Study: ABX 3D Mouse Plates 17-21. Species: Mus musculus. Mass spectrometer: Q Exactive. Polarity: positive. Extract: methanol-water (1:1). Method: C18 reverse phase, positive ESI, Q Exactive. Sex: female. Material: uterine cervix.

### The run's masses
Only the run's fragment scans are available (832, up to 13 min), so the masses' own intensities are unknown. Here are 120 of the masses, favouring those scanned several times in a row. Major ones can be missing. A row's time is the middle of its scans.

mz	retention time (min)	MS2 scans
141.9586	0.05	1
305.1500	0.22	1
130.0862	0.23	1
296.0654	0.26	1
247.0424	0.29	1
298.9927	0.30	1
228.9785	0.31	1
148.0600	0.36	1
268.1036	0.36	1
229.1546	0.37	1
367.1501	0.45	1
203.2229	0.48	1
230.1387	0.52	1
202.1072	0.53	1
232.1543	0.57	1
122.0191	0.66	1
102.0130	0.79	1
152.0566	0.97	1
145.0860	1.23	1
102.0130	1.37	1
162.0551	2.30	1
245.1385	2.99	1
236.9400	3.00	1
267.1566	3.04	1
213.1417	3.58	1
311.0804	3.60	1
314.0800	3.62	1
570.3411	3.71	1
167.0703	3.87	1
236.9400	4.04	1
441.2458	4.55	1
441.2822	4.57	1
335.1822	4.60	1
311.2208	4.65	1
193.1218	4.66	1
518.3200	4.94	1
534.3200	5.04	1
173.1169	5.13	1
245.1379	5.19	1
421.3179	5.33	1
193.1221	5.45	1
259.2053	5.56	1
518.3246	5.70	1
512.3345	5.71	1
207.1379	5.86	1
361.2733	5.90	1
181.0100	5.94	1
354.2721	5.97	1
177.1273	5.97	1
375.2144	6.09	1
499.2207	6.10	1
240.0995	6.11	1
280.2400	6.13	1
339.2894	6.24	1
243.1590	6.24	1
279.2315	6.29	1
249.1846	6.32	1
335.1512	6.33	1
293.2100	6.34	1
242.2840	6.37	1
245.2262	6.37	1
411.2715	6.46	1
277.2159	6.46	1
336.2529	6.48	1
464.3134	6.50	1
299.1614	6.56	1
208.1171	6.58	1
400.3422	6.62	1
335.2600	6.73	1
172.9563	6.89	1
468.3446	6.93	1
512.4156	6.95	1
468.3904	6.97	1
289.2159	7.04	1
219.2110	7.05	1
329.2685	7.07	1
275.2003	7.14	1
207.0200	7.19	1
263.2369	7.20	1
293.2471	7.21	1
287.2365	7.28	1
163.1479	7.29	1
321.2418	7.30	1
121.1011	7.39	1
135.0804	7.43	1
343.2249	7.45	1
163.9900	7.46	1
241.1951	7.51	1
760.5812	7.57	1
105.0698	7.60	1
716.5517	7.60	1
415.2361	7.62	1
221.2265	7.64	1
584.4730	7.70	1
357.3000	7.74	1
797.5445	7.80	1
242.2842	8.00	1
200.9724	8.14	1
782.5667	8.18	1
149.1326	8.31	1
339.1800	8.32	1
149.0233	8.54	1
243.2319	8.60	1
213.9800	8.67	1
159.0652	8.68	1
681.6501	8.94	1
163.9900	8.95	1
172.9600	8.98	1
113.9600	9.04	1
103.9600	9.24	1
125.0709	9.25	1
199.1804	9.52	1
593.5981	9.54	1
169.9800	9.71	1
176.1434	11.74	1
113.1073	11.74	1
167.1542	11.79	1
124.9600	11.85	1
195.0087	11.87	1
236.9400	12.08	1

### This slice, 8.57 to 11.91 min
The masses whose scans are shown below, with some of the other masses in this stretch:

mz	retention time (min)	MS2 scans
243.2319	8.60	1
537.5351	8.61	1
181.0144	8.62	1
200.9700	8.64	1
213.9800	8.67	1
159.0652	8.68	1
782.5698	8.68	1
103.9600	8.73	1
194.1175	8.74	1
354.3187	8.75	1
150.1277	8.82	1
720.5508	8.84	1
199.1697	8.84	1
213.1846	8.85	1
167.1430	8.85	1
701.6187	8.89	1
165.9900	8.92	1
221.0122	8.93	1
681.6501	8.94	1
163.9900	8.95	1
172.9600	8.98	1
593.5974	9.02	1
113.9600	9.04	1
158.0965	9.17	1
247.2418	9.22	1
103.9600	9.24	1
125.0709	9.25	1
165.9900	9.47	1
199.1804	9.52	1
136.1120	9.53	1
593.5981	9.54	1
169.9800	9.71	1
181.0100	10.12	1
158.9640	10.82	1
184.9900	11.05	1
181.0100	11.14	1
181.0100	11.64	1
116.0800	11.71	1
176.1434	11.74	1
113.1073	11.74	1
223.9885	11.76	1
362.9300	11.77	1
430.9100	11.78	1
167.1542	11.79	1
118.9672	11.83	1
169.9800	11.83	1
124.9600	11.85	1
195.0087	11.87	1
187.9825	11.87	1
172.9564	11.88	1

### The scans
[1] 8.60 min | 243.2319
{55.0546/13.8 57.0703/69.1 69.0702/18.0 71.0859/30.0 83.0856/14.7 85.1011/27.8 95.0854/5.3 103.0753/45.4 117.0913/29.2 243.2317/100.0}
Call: C15H31O2+; most likely C15H30O2 as [M+H]+. No structure assigned. Confidence 0.99. Class: Fatty Acyls.
Peaks:
m/z 55.0546 C4H7+
m/z 57.0703 C4H9+
m/z 69.0702 C5H9+
m/z 71.0859 C5H11+
m/z 83.0856 C6H11+
m/z 85.1011 C6H13+
m/z 95.0854 C7H11+
m/z 103.0753 C5H11O2+
m/z 117.0913 C6H13O2+
m/z 243.2317 precursor
Candidates for C15H30O2 [M+H]+, with the chance of each:
Methyl tetradecanoate, CCCCCCCCCCCCCC(=O)OC 10%
something else 90%

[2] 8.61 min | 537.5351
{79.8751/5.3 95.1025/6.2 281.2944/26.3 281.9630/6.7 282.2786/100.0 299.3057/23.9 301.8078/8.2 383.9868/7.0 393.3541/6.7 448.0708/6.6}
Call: [M+H]+ of C34H68N2O2; a weak lead is N-[2-(hexadecanoylamino)ethyl]hexadecanamide, CCCCCCCCCCCCCCCC(=O)NCCNC(=O)CCCCCCCCCCCCCCC or something close to it. Confidence 0.50. Class: Fatty Acyls.
Peaks:
m/z 281.2944 C18H37N2+
m/z 282.2786 C18H36NO+
m/z 299.3057 C18H39N2O+
Candidates for C34H68N2O2 [M+H]+, with the chance of each:
N-[2-(hexadecanoylamino)ethyl]hexadecanamide, CCCCCCCCCCCCCCCC(=O)NCCNC(=O)CCCCCCCCCCCCCCC 41%
2-hexyl-N-[2-(2-hexyldecanoylamino)ethyl]decanamide, CCCCCCCCC(CCCCCC)C(=O)NCCNC(=O)C(CCCCCC)CCCCCCCC 4%
something else 55%

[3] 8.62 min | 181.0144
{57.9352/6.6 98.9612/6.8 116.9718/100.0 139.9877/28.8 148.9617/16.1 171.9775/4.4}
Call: Likely inorganic or metal-containing ion. Confidence 0.80.

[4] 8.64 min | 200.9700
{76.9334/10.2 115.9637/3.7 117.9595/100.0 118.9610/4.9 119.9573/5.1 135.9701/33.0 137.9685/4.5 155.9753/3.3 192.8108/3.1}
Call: Likely inorganic or metal-containing ion. Confidence 0.80.

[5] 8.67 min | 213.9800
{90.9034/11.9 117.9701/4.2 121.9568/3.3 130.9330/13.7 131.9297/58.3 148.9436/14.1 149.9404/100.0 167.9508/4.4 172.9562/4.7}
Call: Likely inorganic or metal-containing ion. Confidence 0.80.

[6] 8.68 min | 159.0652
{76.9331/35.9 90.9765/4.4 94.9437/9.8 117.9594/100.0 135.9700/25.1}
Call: Likely inorganic or metal-containing ion. Confidence 0.80.

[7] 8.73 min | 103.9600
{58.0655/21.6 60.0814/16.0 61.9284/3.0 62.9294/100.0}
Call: Likely inorganic or metal-containing ion. This scan alone may not settle the call. Confidence 0.78.

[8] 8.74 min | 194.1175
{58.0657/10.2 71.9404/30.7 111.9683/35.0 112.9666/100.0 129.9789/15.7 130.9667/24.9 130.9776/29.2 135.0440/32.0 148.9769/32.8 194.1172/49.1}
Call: Tentative composition C11H16NO2+. Much of the strong signal is not assigned to this ion.

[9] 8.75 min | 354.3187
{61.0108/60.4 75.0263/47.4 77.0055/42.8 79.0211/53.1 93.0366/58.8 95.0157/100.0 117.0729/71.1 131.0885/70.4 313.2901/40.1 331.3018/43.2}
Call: Unassigned.

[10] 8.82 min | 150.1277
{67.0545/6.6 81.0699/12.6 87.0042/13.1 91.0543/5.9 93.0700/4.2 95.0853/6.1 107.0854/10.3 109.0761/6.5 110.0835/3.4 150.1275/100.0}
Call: Composition C10H16N+; not identified further. Confidence 0.99.
Peaks:
m/z 67.0545 C5H7+
m/z 81.0699 C6H9+
m/z 91.0543 C7H7+
m/z 93.0700 C7H9+
m/z 95.0853 C7H11+
m/z 107.0854 C8H11+
m/z 150.1275 precursor

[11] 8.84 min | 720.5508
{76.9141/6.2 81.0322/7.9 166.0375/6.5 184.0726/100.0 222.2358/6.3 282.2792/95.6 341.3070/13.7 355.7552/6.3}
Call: PC 31:0, C39H78NO8P, [M+H]+; phosphatidylcholine by its class-specific fragments.
Peaks:
m/z 184.0726 C5H15NO4P+
m/z 282.2792 C18H36NO+
m/z 341.3070 C24H39N+•

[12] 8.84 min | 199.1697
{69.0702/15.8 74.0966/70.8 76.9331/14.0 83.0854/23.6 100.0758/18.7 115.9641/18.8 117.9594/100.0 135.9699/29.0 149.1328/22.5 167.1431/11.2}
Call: C12H23O2+; most likely C12H22O2 as [M+H]+. No structure assigned. Much of the strong signal is not assigned to this ion.

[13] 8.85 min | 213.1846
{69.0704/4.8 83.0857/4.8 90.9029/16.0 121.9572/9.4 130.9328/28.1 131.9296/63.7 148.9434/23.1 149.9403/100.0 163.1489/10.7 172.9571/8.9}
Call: Tentative composition C13H25O2+. Much of the strong signal is not assigned to this ion.

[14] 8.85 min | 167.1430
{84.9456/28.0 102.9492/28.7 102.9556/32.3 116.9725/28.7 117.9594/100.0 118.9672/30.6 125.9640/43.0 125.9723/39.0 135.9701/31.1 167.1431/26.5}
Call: Tentative composition C11H19O+. Much of the strong signal is not assigned to this ion.

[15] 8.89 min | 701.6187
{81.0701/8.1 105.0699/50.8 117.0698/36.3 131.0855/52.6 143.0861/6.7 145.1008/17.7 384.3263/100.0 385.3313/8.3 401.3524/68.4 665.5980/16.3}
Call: [M+H]+ of C44H80N2O4; a weak lead is CCCCCCC(O)CCCCCCCCCCC(=O)NCc1cccc(CNC(=O)CCCCCCCCCCC(O)CCCCCC)c1 or something close to it. Confidence 0.52. Class: Fatty Acyls.
Peaks:
m/z 81.0701 C6H9+
m/z 105.0699 C8H9+
m/z 117.0698 C9H9+
m/z 131.0855 C10H11+
m/z 143.0861 C11H11+
m/z 145.1008 C11H13+
m/z 384.3263 C26H42NO+
m/z 401.3524 C26H45N2O+
m/z 665.5980 C44H77N2O2+

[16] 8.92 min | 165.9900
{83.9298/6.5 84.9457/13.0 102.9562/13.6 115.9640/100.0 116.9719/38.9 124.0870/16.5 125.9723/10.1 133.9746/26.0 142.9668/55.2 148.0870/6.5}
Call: Likely inorganic or metal-containing ion. Confidence 0.80.

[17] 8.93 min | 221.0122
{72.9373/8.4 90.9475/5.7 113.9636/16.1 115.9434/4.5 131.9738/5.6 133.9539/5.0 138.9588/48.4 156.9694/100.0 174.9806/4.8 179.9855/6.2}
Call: Likely inorganic or metal-containing ion. Confidence 0.80.

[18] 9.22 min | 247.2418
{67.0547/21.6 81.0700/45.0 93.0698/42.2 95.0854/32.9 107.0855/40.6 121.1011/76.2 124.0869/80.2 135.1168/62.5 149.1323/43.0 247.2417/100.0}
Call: Composition C18H31+; not identified further. Confidence 1.00.
Peaks:
m/z 67.0547 C5H7+
m/z 81.0700 C6H9+
m/z 93.0698 C7H9+
m/z 95.0854 C7H11+
m/z 107.0855 C8H11+
m/z 121.1011 C9H13+
m/z 135.1168 C10H15+
m/z 149.1323 C11H17+
m/z 247.2417 precursor

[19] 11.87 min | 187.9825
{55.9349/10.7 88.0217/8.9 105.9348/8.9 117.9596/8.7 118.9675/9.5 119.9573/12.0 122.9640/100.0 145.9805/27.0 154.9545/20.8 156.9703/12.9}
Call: Likely inorganic or metal-containing ion. Confidence 0.80.

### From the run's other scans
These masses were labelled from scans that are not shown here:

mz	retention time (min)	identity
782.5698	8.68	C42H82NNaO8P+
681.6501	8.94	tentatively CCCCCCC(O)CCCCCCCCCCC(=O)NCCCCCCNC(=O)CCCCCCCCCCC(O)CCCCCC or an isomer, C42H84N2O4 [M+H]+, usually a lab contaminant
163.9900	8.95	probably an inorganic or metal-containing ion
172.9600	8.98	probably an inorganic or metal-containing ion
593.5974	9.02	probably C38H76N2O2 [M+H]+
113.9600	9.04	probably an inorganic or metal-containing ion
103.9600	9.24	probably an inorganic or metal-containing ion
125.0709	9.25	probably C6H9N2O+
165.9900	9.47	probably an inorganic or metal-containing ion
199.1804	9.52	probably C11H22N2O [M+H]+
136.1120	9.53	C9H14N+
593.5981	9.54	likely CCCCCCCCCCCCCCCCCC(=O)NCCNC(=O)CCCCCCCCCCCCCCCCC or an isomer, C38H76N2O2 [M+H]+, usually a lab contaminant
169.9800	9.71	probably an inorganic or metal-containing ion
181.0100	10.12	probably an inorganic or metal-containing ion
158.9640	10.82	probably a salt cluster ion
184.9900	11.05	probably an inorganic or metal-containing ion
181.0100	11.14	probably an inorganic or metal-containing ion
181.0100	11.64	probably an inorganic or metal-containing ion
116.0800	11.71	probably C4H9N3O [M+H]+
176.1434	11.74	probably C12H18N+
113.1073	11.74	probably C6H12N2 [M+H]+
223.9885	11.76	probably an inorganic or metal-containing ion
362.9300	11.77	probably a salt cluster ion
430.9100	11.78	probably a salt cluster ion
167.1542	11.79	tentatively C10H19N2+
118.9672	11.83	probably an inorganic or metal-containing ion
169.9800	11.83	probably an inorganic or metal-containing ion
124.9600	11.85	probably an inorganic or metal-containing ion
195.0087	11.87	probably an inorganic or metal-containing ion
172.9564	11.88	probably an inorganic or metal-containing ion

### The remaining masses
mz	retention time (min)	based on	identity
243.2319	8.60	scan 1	probably C15H30O2 [M+H]+
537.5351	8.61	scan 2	tentatively N-[2-(hexadecanoylamino)ethyl]hexadecanamide or an isomer, C34H68N2O2 [M+H]+, usually a lab contaminant
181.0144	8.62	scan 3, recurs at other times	probably an inorganic or metal-containing ion (perhaps background, or a peak's tail)
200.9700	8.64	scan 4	probably an inorganic or metal-containing ion
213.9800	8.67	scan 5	probably an inorganic or metal-containing ion
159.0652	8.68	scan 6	probably an inorganic or metal-containing ion
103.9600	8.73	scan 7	probably an inorganic or metal-containing ion
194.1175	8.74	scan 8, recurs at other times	tentatively C11H16NO2+ (the spectrum may be mixed) (perhaps background, or a peak's tail)
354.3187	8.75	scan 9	not assigned
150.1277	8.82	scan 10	C10H16N+
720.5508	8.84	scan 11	PC 31:0, C39H78NO8P [M+H]+
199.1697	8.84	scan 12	probably C12H22O2 [M+H]+ (the spectrum may be mixed)
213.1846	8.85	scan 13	tentatively C13H25O2+ (the spectrum may be mixed)
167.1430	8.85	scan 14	tentatively C11H19O+ (the spectrum may be mixed)
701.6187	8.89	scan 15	tentatively CCCCCCC(O)CCCCCCCCCCC(=O)NCc1cccc(CNC(=O)CCCCCCCCCCC(O)CCCCCC)c1 or an isomer, C44H80N2O4 [M+H]+, usually a lab contaminant
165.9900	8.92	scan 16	probably an inorganic or metal-containing ion
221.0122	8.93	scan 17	probably an inorganic or metal-containing ion
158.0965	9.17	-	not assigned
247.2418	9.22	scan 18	C18H31+
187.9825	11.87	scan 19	probably an inorganic or metal-containing ion